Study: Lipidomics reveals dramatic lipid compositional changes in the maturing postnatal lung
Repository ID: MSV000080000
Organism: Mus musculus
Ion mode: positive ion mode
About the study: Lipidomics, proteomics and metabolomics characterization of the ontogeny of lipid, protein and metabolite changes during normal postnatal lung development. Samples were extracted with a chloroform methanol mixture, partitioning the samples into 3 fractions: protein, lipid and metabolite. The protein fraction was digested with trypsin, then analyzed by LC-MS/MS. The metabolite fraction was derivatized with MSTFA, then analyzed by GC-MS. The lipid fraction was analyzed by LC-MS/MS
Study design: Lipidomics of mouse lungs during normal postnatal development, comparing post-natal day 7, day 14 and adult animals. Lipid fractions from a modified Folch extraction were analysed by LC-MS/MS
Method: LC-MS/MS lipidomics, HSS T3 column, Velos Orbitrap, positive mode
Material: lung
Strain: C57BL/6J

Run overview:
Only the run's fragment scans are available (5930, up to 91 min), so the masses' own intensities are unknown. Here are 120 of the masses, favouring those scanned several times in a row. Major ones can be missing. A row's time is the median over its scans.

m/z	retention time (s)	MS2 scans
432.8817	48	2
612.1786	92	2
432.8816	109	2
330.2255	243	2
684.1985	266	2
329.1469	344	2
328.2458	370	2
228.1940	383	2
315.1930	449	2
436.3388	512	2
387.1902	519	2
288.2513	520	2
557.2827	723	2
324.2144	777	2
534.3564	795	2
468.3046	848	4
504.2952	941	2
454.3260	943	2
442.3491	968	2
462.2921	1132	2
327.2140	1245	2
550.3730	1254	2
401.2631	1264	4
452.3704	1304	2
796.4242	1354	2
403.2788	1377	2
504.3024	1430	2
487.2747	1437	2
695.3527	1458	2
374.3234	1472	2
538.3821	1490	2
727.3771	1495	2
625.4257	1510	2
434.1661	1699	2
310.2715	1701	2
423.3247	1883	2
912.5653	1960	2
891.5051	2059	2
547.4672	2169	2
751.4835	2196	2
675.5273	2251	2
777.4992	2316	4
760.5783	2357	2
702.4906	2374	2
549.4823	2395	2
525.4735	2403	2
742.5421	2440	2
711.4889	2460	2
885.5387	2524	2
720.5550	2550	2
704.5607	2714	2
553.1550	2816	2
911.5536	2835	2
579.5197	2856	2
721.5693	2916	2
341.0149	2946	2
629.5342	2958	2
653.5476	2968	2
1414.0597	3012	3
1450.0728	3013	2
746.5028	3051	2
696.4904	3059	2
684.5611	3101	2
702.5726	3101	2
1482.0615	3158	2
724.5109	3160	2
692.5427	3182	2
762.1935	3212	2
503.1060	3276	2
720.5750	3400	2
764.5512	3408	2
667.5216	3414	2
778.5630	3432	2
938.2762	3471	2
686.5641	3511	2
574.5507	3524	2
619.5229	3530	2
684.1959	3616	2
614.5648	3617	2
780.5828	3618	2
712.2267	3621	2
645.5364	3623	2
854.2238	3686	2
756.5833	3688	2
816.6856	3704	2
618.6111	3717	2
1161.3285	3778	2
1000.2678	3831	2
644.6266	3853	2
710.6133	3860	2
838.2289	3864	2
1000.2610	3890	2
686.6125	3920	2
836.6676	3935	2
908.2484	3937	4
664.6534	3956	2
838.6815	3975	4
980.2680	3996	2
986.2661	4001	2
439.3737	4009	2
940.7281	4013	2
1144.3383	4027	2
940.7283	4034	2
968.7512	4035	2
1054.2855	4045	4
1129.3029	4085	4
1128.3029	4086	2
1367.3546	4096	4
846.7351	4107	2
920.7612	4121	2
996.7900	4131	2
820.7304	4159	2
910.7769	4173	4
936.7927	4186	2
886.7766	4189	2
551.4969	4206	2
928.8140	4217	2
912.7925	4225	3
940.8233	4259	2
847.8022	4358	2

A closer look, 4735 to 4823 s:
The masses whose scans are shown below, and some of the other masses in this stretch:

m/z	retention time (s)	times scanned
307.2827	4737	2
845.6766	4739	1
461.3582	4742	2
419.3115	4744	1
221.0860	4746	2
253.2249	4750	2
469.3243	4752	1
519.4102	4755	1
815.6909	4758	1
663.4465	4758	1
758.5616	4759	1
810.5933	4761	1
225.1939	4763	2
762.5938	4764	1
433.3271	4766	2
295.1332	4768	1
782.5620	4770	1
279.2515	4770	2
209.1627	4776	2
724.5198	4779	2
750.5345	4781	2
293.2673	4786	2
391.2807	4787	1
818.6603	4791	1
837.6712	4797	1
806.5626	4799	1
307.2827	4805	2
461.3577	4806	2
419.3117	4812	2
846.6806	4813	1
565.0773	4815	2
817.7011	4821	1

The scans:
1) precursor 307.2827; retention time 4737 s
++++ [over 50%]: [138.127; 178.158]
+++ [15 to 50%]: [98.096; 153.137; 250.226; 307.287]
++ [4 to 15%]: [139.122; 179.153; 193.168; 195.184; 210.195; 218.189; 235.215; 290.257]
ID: Likely formula C18H34N4 ([M+H]+, ion C18H35N4+). Estimated probability 0.99.
Peak assignments:
- 98.096 = C6H12N+
- 138.127 = C9H16N+
- 139.122 = C8H15N2+
- 153.137 = C9H17N2+
- 178.158 = C12H20N+
- 179.153 = C11H19N2+
- 193.168 = C12H21N2+
- 195.184 = C12H23N2+
- 210.195 = C12H24N3+
- 218.189 = C15H24N+
- 235.215 = C15H27N2+
- 250.226 = C15H28N3+
- 290.257 = C18H32N3+
- 307.287 = C18H35N4+ precursor
Candidates for C18H34N4 [M+H]+, with the chance of each:
- CC1(C)CC(=NN=C2CC(C)(C)NC(C)(C)C2)CC(C)(C)N1 (0.22)
- CCC1CC(=NN=C2CC(C)(C)NC(C)(C)C2)CC(C)(C)N1 (0.09)
- other (0.69)

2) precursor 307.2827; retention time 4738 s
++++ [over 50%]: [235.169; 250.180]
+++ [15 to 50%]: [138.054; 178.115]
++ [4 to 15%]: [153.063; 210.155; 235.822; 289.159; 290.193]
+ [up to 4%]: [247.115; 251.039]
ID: Ion formula C18H35N4+; adduct and structure open. This scan alone may not settle the call. Some main peaks are unassigned, so the spectrum may be mixed.

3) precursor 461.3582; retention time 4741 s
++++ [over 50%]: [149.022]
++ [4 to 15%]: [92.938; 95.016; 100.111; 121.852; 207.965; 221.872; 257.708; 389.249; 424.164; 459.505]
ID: Best ion formula, uncertain: C29H49O4+. This scan alone may not settle the call. Estimated probability 0.69.
Peak assignments:
- 149.022 = C8H5O3+
Candidates for C29H48O4 [M+H]+, with the chance of each:
- 1-O-decyl 2-O-undecyl benzene-1,2-dicarboxylate, CCCCCCCCCCCOC(=O)c1ccccc1C(=O)OCCCCCCCCCC (0.14)
- 1-O-decyl 2-O-(9-methyldecyl) benzene-1,2-dicarboxylate, CCCCCCCCCCOC(=O)c1ccccc1C(=O)OCCCCCCCCC(C)C (0.05)
- 2-O-(8-methylnonyl) 1-O-undecyl benzene-1,2-dicarboxylate, CCCCCCCCCCCOC(=O)c1ccccc1C(=O)OCCCCCCCC(C)C (0.03)
- other (0.78)

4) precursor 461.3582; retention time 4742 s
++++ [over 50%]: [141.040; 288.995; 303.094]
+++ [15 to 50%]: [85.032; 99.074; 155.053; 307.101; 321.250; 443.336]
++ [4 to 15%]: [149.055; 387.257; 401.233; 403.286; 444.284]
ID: Best ion formula, uncertain: C29H49O4+. This scan alone may not settle the call. Some main peaks are unassigned, so the spectrum may be mixed.

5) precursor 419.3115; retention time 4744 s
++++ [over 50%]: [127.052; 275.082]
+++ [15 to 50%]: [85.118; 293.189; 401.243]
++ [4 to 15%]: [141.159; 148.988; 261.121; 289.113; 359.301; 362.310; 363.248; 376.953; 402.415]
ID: Ion formula C26H43O4+; adduct and structure open. This scan alone may not settle the call. Some main peaks are unassigned, so the spectrum may be mixed.

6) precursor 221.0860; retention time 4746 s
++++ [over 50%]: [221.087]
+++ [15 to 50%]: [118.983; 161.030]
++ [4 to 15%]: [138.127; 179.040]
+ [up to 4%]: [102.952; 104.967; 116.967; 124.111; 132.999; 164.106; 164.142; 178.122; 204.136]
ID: Mass differences fit C3H6 to 179.040. No formula scored well. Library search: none.

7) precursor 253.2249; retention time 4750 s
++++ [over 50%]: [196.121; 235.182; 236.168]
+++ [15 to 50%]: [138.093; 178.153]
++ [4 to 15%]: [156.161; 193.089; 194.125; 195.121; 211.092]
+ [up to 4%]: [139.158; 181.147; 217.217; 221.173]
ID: Ion formula C15H29N2O+; adduct and structure open. This scan alone may not settle the call. Some main peaks are unassigned, so the spectrum may be mixed.

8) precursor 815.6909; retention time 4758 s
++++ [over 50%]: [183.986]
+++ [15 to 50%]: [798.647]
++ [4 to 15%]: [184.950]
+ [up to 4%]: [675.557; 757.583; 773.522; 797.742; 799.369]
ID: Best ion formula, uncertain: C47H96N2O6P+.

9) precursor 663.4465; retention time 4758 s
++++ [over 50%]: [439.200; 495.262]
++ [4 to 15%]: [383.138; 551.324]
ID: [M+H]+ of C42H63O4P; probably Tris(2,4-di-tert-butylphenyl)phosphate, CC(C)(C)c1ccc(OP(=O)(Oc2ccc(C(C)(C)C)cc2C(C)(C)C)Oc2ccc(C(C)(C)C)cc2C(C)(C)C)c(C(C)(C)C)c1 or a near isomer. Estimated probability 0.83. Class: Organic phosphoric acids and derivatives.
Peak assignments:
- 383.138 = C22H24O4P+
- 439.200 = C26H32O4P+
- 495.262 = C30H40O4P+
- 551.324 = C34H48O4P+
Candidates for C42H63O4P [M+H]+, with the chance of each:
- Tris(2,4-di-tert-butylphenyl)phosphate, CC(C)(C)c1ccc(OP(=O)(Oc2ccc(C(C)(C)C)cc2C(C)(C)C)Oc2ccc(C(C)(C)C)cc2C(C)(C)C)c(C(C)(C)C)c1 (0.43)
- tris(3,5-ditert-butylphenyl) phosphate, CC(C)(C)c1cc(OP(=O)(Oc2cc(C(C)(C)C)cc(C(C)(C)C)c2)Oc2cc(C(C)(C)C)cc(C(C)(C)C)c2)cc(C(C)(C)C)c1 (0.03)
- other (0.54)

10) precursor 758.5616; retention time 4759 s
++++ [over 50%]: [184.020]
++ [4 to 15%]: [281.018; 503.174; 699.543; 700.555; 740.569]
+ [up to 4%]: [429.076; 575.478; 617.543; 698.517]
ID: Best ion formula, uncertain: C42H81NO8P+.

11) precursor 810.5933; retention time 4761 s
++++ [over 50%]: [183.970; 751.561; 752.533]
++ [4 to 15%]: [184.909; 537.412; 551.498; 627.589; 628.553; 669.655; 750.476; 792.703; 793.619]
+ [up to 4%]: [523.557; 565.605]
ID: Best ion formula, uncertain: C46H85NO8P+. This scan alone may not settle the call. Estimated probability 0.82.
Peak assignments:
- 551.498 = C35H67O4+
- 627.589 = C39H79O5+
- 751.561 = C44H80O7P+
- 752.533 = C43H77O8P+•

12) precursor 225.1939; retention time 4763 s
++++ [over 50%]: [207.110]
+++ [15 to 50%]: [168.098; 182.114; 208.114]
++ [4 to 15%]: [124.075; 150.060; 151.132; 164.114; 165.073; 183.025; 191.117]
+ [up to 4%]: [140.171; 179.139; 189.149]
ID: Ion formula C13H25N2O+; adduct and structure open. This scan alone may not settle the call. Some main peaks are unassigned, so the spectrum may be mixed.

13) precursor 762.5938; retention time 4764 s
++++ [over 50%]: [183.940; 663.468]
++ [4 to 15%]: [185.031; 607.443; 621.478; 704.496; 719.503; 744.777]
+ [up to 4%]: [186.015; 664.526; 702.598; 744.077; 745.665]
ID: Probably PC 34:0, C42H84NO8P, as [M+H]+. Estimated probability 0.76.
Peak assignments:
- 185.031 = C7H7NO5+•

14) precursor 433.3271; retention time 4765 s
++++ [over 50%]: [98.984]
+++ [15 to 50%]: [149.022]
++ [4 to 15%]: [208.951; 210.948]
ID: Best ion formula, uncertain: C27H45O4+. This scan alone may not settle the call. Some main peaks are unassigned, so the spectrum may be mixed.

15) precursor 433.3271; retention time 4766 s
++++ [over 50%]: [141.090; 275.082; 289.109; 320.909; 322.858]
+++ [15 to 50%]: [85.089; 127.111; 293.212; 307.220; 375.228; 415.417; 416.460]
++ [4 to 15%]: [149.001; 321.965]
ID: Best ion formula, uncertain: C27H45O4+. Some main peaks are unassigned, so the spectrum may be mixed.

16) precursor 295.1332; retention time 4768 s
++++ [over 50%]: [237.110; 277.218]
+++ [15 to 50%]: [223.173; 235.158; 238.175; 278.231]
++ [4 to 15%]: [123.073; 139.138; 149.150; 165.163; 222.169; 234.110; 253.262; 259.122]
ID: Reads as siloxane background ion. This scan alone may not settle the call. Estimated probability 0.93.

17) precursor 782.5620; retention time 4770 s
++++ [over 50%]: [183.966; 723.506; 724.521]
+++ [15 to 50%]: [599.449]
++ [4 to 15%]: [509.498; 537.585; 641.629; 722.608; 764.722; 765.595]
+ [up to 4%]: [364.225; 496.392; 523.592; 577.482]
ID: Best ion formula, uncertain: C44H81NO8P+. This scan alone may not settle the call. Some main peaks are unassigned, so the spectrum may be mixed.

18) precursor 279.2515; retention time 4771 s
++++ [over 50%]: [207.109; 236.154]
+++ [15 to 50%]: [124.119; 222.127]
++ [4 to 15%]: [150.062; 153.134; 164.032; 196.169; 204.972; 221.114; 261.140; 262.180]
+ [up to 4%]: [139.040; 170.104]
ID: Best ion formula, uncertain: C16H31N4+. This scan alone may not settle the call. Some main peaks are unassigned, so the spectrum may be mixed.

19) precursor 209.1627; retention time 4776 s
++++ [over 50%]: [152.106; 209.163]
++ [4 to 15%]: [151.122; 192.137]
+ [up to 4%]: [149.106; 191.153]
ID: Likely formula C12H20N2O ([M+H]+, ion C12H21N2O+). Estimated probability 0.88.
Peak assignments:
- 151.122 = C9H15N2+
- 152.106 = C9H14NO+
- 191.153 = C12H19N2+
- 192.137 = C12H18NO+
- 209.163 = C12H21N2O+ precursor

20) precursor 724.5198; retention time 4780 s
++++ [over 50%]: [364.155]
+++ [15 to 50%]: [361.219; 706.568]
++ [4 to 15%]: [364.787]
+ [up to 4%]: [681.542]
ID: A weak lead: PE 36:3, C41H76NO8P, [M+H-H2O]+. Estimated probability 0.56.

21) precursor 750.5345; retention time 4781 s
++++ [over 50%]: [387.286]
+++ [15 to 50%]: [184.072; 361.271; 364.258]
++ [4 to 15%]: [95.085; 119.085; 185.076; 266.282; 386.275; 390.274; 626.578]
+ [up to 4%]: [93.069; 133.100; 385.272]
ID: Ion formula C43H77NO7P+; adduct and structure open. Estimated probability 1.00. Class: Glycerophospholipids.
Peak assignments:
- 95.085 = C7H11+
- 119.085 = C9H11+
- 184.072 = C5H15NO4P+
- 266.282 = C18H36N+
- 361.271 = C23H37O3+
- 364.258 = C18H39NO4P+
- 387.286 = C25H39O3+
- 390.274 = C20H41NO4P+

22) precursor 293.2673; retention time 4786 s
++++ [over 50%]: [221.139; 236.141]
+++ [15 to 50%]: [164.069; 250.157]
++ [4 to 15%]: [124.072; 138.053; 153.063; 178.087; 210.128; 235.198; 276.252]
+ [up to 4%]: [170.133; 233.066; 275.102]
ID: Ion formula C17H33N4+; adduct and structure open. This scan alone may not settle the call. Some main peaks are unassigned, so the spectrum may be mixed.

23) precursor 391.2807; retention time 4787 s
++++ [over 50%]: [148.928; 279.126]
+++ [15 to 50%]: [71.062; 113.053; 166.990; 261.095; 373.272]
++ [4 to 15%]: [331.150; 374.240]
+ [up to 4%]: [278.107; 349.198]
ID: Best ion formula, uncertain: C24H39O4+. Some main peaks are unassigned, so the spectrum may be mixed.

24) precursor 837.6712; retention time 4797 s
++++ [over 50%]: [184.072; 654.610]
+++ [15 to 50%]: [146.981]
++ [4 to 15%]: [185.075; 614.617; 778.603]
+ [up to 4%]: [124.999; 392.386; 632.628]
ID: Probably SM 42:1;O2, C47H95N2O6P, as [M+Na]+. Estimated probability 0.80.
Peak assignments:
- 146.981 = C2H5NaO4P+
- 654.610 = C42H81NNaO2+
- 778.603 = C44H86NNaO6P+

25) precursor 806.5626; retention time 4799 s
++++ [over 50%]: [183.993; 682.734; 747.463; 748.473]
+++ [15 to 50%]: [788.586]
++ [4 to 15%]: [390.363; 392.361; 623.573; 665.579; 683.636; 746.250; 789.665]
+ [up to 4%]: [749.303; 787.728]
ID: Best ion formula, uncertain: C46H81NO8P+. Some main peaks are unassigned, so the spectrum may be mixed.

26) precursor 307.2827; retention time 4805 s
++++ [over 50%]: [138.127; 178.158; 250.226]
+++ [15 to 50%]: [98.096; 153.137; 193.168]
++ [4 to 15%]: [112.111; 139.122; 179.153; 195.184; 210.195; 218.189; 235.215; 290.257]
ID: Likely formula C18H34N4 ([M+H]+, ion C18H35N4+). Estimated probability 0.99.
Peak assignments:
- 98.096 = C6H12N+
- 112.111 = C7H14N+
- 138.127 = C9H16N+
- 139.122 = C8H15N2+
- 153.137 = C9H17N2+
- 178.158 = C12H20N+
- 179.153 = C11H19N2+
- 193.168 = C12H21N2+
- 195.184 = C12H23N2+
- 210.195 = C12H24N3+
- 218.189 = C15H24N+
- 235.215 = C15H27N2+
- 250.226 = C15H28N3+
- 290.257 = C18H32N3+
Candidates for C18H34N4 [M+H]+, with the chance of each:
- CC1(C)CC(=NN=C2CC(C)(C)NC(C)(C)C2)CC(C)(C)N1 (0.22)
- CCC1CC(=NN=C2CC(C)(C)NC(C)(C)C2)CC(C)(C)N1 (0.09)
- other (0.69)

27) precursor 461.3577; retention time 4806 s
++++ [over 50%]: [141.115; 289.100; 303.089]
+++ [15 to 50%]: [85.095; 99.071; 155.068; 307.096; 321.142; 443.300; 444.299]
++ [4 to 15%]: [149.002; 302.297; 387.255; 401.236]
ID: Best ion formula, uncertain: C29H49O4+. This scan alone may not settle the call. Some main peaks are unassigned, so the spectrum may be mixed.

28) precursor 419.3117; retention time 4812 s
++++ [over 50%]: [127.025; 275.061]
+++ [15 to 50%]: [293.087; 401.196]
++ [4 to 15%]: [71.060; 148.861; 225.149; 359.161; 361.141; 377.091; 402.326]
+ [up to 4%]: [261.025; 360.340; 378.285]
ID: Best ion formula, uncertain: C26H43O4+. This scan alone may not settle the call. Some main peaks are unassigned, so the spectrum may be mixed.

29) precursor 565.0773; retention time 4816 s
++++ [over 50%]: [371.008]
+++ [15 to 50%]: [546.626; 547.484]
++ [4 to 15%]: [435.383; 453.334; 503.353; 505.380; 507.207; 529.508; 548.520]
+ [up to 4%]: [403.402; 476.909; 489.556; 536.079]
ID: Best ion formula, uncertain: C16H27N2O16P2+.

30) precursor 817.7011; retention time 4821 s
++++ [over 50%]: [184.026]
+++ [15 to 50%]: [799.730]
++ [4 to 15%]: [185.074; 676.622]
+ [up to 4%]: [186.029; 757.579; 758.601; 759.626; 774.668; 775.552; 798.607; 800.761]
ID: Best ion formula, uncertain: C47H96N2O6P+. The selected precursor is its M+2 isotope peak.

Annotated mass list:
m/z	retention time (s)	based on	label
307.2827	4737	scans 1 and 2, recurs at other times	probably C18H34N4 [M+H]+ (perhaps background, or a peak's tail)
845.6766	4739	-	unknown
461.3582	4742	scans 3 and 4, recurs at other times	tentatively C29H49O4+ (perhaps background, or a peak's tail)
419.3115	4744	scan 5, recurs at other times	probably C26H43O4+ (the spectrum may be mixed) (perhaps background, or a peak's tail)
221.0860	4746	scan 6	unknown
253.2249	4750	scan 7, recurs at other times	probably C15H29N2O+ (the spectrum may be mixed) (perhaps background, or a peak's tail)
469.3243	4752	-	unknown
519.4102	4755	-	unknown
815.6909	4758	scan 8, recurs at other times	tentatively C47H96N2O6P+ (perhaps background, or a peak's tail)
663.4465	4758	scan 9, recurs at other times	likely Tris(2,4-di-tert-butylphenyl)phosphate or an isomer, C42H63O4P [M+H]+, usually a lab contaminant (perhaps background, or a peak's tail)
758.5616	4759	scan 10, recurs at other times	tentatively C42H81NO8P+ (perhaps background, or a peak's tail)
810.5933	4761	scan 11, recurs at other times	tentatively C46H85NO8P+ (perhaps background, or a peak's tail)
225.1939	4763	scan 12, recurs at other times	probably C13H25N2O+ (the spectrum may be mixed) (perhaps background, or a peak's tail)
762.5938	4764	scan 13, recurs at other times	likely PC 34:0, C42H84NO8P [M+H]+ (perhaps background, or a peak's tail)
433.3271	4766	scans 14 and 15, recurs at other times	tentatively C27H45O4+ (the spectrum may be mixed) (perhaps background, or a peak's tail)
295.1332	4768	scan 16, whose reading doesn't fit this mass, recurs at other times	unknown (perhaps background, or a peak's tail)
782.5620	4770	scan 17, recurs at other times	tentatively C44H81NO8P+ (the spectrum may be mixed) (perhaps background, or a peak's tail)
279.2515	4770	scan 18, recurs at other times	tentatively C16H31N4+ (the spectrum may be mixed) (perhaps background, or a peak's tail)
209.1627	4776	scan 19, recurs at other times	probably C12H20N2O [M+H]+ (perhaps background, or a peak's tail)
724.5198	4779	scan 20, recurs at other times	tentatively PE 36:3, C41H76NO8P [M+H-H2O]+ (perhaps background, or a peak's tail)
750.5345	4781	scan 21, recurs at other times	C43H77NO7P+ (perhaps background, or a peak's tail)
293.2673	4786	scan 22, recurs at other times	probably C17H33N4+ (the spectrum may be mixed) (perhaps background, or a peak's tail)
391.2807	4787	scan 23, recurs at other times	tentatively C24H39O4+ (the spectrum may be mixed) (perhaps background, or a peak's tail)
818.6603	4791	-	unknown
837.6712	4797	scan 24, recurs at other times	likely SM 42:1;O2, C47H95N2O6P [M+Na]+ (perhaps background, or a peak's tail)
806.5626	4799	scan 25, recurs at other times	tentatively C46H81NO8P+ (the spectrum may be mixed) (perhaps background, or a peak's tail)
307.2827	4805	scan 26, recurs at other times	probably C18H34N4 [M+H]+ (perhaps background, or a peak's tail)
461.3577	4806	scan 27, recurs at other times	tentatively C29H49O4+ (the spectrum may be mixed) (perhaps background, or a peak's tail)
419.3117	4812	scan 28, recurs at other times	tentatively C26H43O4+ (the spectrum may be mixed) (perhaps background, or a peak's tail)
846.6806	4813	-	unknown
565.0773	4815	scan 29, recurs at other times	tentatively C16H27N2O16P2+ (perhaps background, or a peak's tail)
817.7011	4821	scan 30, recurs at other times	perhaps an isotope peak of C47H96N2O6P+ (perhaps background, or a peak's tail)